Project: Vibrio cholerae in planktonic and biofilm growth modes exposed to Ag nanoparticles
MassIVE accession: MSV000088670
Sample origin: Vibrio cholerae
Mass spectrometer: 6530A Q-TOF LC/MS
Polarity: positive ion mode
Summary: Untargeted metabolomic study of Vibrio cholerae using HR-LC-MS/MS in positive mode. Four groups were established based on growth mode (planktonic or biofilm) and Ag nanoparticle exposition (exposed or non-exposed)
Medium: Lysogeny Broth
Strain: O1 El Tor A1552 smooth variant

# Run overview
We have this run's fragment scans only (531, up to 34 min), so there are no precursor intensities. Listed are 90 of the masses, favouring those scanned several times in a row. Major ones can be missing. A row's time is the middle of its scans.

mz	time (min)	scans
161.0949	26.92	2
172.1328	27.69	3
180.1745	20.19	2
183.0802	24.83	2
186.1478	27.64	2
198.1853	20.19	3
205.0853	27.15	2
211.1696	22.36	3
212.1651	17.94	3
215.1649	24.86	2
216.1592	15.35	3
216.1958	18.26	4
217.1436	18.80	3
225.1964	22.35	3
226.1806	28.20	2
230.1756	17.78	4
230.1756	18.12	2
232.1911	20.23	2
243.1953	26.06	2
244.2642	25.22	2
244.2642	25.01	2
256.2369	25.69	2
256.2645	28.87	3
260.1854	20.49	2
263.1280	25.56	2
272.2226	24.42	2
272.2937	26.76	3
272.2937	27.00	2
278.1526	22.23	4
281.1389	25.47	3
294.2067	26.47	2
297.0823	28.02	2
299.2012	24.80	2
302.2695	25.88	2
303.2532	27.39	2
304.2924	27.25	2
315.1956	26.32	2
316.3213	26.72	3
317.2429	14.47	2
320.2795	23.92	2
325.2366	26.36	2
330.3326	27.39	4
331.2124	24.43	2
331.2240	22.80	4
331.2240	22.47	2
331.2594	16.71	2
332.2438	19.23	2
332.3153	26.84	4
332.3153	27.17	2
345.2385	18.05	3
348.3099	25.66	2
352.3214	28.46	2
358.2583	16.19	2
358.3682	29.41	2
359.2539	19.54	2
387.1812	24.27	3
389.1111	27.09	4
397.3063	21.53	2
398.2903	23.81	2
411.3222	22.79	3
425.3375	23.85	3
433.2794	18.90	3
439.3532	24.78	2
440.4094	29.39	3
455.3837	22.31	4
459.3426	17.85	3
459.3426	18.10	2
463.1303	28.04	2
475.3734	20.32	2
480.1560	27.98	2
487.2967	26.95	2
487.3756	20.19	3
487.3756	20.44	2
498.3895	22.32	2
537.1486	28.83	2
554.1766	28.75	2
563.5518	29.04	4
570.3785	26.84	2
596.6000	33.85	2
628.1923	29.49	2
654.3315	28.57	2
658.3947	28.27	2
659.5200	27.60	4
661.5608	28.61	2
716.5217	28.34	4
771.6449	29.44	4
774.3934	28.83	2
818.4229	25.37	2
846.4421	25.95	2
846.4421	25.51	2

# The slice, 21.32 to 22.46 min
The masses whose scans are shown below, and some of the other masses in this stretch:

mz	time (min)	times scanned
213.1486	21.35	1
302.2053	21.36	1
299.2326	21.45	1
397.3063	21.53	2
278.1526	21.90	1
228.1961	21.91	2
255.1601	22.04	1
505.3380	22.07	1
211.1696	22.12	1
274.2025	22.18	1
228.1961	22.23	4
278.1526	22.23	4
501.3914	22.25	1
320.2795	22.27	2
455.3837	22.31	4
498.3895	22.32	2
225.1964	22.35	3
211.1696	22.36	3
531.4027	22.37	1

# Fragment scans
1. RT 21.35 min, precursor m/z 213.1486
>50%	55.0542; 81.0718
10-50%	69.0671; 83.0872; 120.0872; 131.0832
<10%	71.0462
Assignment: C12H21O3+; most likely C12H20O3 as [M+H]+. No structure assigned. Much of the strong signal is not assigned to this ion.

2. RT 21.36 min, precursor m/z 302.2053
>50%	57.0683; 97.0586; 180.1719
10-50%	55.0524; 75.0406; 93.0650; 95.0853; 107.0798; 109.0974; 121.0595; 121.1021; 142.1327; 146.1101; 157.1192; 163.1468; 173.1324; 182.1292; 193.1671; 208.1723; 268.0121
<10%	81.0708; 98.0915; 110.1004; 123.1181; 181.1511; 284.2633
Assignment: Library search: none. No confident formula. Fragments with one fitting formula: 142.1327 C7H16N3+, 95.0853 C7H11+, 81.0708 C6H9+.

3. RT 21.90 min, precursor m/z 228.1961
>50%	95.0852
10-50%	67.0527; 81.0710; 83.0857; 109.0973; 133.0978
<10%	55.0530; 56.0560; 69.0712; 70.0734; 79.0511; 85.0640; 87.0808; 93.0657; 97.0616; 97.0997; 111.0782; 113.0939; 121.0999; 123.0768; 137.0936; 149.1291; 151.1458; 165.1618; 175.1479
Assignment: The ion is C13H26NO2+.
Peak formulas, by exact mass: 175.1479 = C13H19+ (loss of 2 H2O + NH3) | 121.0999 = C9H13+ | 95.0852 = C7H11+ (loss of C6H15NO2) | 87.0808 = C5H11O+ (loss of C8H15NO) | 85.0640 = C5H9O+ (loss of C8H17NO) | 83.0857 = C6H11+ (loss of C7H15NO2) | 81.0710 = C6H9+ (loss of C7H17NO2) | 69.0712 = C5H9+ (loss of C8H17NO2) | 55.0530 = C4H7+ (loss of C9H19NO2)

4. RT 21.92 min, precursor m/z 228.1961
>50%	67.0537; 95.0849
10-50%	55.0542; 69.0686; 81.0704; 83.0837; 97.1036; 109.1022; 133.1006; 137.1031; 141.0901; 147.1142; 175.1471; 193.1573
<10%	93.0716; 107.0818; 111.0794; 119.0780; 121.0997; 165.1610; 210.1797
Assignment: The ion is C13H26NO2+.
Peak formulas, by exact mass: 193.1573 = C13H21O+ (loss of H2O + NH3) | 175.1471 = C13H19+ (loss of 2 H2O + NH3) | 141.0901 = C8H13O2+ (loss of C5H13N) | 133.1006 = C10H13+ | 111.0794 = C7H11O+ (loss of C6H15NO) | 109.1022 = C8H13+ (loss of C5H13NO2) | 95.0849 = C7H11+ (loss of C6H15NO2) | 81.0704 = C6H9+ (loss of C7H17NO2) | 69.0686 = C5H9+ (loss of C8H17NO2) | 67.0537 = C5H7+ (loss of C8H19NO2) | 55.0542 = C4H7+ (loss of C9H19NO2)

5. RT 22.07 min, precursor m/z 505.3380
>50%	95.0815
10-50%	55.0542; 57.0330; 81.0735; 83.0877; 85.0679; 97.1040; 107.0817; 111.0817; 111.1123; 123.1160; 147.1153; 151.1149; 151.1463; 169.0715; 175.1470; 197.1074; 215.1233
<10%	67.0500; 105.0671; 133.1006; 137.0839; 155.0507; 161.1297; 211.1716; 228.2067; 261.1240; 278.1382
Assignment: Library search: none. No confident formula. Fragments with one fitting formula: 111.0817 C7H11O+, 57.0330 C3H5O+, 55.0542 C4H7+.

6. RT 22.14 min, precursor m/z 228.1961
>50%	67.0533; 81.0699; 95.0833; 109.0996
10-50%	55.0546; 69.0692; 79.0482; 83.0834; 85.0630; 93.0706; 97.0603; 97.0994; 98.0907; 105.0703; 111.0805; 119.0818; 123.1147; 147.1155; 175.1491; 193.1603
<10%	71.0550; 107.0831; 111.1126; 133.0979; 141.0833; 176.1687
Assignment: The ion is C13H26NO2+. Much of the strong signal is not assigned to this ion.

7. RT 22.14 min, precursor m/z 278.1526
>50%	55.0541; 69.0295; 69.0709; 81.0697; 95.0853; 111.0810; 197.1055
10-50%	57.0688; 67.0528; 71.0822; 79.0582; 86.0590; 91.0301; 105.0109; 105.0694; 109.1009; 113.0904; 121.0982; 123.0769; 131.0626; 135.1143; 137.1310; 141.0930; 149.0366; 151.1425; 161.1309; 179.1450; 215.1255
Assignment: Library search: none. Ranked ion formulas (unconfirmed): C12H25NO4P+, score 0.41. Fragments with one fitting formula: 109.1009 C8H13+, 95.0853 C7H11+, 86.0590 C4H8NO+, 81.0697 C6H9+, 69.0709 C5H9+, 57.0688 C4H9+, 55.0541 C4H7+.

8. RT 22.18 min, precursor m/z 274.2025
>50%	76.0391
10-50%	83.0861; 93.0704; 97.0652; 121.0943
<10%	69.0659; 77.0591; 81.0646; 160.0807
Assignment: C14H28NO4+; most likely C14H27NO4 as [M+H]+. No structure assigned.
Peak formulas, by exact mass: 97.0652 = C6H9O+ (loss of C8H19NO3) | 93.0704 = C7H9+ | 83.0861 = C6H11+ (loss of C8H17NO4) | 76.0391 = C2H6NO2+ (loss of C12H22O2)

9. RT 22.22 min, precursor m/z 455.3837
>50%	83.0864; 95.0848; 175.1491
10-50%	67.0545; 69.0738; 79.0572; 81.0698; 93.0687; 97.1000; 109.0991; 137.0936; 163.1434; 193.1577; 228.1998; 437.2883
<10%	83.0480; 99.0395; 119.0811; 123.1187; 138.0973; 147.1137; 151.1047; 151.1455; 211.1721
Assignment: C26H51N2O4+; most likely C13H25NO2 as [2M+H]+. No structure assigned. This ion alone may not settle the call.
Peak formulas, by exact mass: 193.1577 = C13H21O+ | 175.1491 = C13H19+ | 163.1434 = C7H19N2O2+ | 147.1137 = C6H15N2O2+ | 119.0811 = C4H11N2O2+ | 97.1000 = C7H13+ | 95.0848 = C7H11+ | 93.0687 = C7H9+ | 83.0864 = C6H11+ | 83.0480 = C5H7O+ | 81.0698 = C6H9+ | 67.0545 = C5H7+

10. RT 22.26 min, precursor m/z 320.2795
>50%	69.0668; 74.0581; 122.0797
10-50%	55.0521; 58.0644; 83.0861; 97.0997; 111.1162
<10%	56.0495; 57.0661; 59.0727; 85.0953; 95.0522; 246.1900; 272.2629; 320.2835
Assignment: Tentative composition C17H38NO4+. This scan alone may not settle the call. Much of the strong signal is not assigned to this ion.

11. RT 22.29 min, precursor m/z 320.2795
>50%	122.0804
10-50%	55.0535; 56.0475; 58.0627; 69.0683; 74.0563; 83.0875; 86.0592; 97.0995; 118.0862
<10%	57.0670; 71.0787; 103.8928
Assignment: Tentative composition C17H38NO4+. This scan alone may not settle the call.

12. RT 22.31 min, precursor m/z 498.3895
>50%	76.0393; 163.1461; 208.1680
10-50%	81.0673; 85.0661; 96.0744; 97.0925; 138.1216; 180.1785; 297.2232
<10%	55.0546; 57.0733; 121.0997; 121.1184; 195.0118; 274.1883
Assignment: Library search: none. No confident formula. Fragments with one fitting formula: 76.0393 C2H6NO2+, 55.0546 C4H7+.

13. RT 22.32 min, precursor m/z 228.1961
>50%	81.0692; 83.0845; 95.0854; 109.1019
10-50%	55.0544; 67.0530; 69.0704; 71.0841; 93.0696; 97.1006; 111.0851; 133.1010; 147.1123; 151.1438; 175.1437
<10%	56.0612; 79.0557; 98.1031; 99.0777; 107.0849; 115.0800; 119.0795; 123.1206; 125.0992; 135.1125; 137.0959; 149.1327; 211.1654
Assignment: The ion is C13H26NO2+.
Peak formulas, by exact mass: 133.1010 = C10H13+ | 109.1019 = C8H13+ (loss of C5H13NO2) | 107.0849 = C8H11+ | 97.1006 = C7H13+ (loss of C6H13NO2) | 95.0854 = C7H11+ (loss of C6H15NO2) | 93.0696 = C7H9+ | 83.0845 = C6H11+ (loss of C7H15NO2) | 81.0692 = C6H9+ (loss of C7H17NO2) | 69.0704 = C5H9+ (loss of C8H17NO2) | 67.0530 = C5H7+ (loss of C8H19NO2) | 55.0544 = C4H7+ (loss of C9H19NO2)

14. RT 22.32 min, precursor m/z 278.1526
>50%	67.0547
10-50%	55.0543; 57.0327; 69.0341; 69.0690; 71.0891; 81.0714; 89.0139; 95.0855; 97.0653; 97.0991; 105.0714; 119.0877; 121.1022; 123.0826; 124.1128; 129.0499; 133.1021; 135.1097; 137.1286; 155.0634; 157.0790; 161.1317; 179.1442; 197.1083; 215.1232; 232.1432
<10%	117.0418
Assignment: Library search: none. No confident formula. Fragments with one fitting formula: 133.1021 C10H13+, 124.1128 C8H14N+, 121.1022 C9H13+, 95.0855 C7H11+, 69.0690 C5H9+, 67.0547 C5H7+, 57.0327 C3H5O+, 55.0543 C4H7+.

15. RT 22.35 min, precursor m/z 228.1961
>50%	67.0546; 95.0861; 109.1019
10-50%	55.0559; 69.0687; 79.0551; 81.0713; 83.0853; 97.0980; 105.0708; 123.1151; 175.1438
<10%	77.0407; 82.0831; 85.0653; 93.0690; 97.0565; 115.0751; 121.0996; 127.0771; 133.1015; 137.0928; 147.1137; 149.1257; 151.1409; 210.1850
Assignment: The ion is C13H26NO2+.
Peak formulas, by exact mass: 210.1850 = C13H24NO+ (loss of H2O) | 133.1015 = C10H13+ | 109.1019 = C8H13+ (loss of C5H13NO2) | 105.0708 = C8H9+ | 95.0861 = C7H11+ (loss of C6H15NO2) | 93.0690 = C7H9+ | 85.0653 = C5H9O+ (loss of C8H17NO) | 83.0853 = C6H11+ (loss of C7H15NO2) | 79.0551 = C6H7+ | 69.0687 = C5H9+ (loss of C8H17NO2) | 67.0546 = C5H7+ (loss of C8H19NO2)

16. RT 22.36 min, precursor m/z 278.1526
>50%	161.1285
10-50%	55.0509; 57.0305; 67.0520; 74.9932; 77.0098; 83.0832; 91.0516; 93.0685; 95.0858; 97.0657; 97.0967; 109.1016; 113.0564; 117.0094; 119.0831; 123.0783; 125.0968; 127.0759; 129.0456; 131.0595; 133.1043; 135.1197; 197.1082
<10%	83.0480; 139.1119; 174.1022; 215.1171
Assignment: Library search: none. No confident formula. Fragments with one fitting formula: 125.0968 C8H13O+, 109.1016 C8H13+, 97.0657 C6H9O+, 95.0858 C7H11+.

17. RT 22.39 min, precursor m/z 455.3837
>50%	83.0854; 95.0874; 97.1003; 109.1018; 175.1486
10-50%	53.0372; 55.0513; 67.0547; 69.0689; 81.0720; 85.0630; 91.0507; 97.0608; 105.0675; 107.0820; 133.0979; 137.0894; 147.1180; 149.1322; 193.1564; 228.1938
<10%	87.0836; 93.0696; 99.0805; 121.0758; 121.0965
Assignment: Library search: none. No confident formula. Fragments with one fitting formula: 149.1322 C11H17+, 147.1180 C11H15+, 121.0965 C4H13N2O2+, 109.1018 C8H13+, 97.1003 C7H13+, 93.0696 C7H9+, 83.0854 C6H11+, 69.0689 C5H9+, 67.0547 C5H7+.

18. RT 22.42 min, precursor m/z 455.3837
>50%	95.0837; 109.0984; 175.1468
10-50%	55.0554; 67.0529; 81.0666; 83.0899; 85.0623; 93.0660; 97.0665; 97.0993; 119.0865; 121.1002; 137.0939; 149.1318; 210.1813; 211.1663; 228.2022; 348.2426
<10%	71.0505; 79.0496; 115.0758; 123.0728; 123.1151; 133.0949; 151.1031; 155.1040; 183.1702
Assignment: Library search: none. No confident formula. Fragments with one fitting formula: 119.0865 C9H11+, 55.0554 C4H7+.

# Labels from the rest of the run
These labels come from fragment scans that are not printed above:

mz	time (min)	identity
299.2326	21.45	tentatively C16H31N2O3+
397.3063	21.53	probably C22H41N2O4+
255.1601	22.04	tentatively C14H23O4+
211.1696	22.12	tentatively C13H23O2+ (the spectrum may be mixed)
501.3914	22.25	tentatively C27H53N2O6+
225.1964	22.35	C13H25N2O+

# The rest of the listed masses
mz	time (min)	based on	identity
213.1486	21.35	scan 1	probably C12H20O3 [M+H]+ (the spectrum may be mixed)
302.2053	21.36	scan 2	unlabelled
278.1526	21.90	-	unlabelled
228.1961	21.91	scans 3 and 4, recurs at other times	C13H26NO2+ (perhaps background, or a peak's tail)
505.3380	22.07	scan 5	unlabelled
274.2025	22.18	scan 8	probably C14H27NO4 [M+H]+
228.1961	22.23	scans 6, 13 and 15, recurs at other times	probably C13H26NO2+ (the spectrum may be mixed) (perhaps background, or a peak's tail)
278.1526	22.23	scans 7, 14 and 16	unlabelled
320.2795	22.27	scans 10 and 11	tentatively C17H38NO4+ (the spectrum may be mixed)
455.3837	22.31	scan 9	probably C13H25NO2 [2M+H]+
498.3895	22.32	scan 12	unlabelled
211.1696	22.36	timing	probably [M+H-NH3]+ of the molecule that gives 455.3837 (C13H25NO2)
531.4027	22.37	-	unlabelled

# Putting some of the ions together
- At 22.31 min, 2 masses probably come from one molecule, C13H25NO2: 455.3837 [2M+H]+ and 211.1696 [M+H-NH3]+.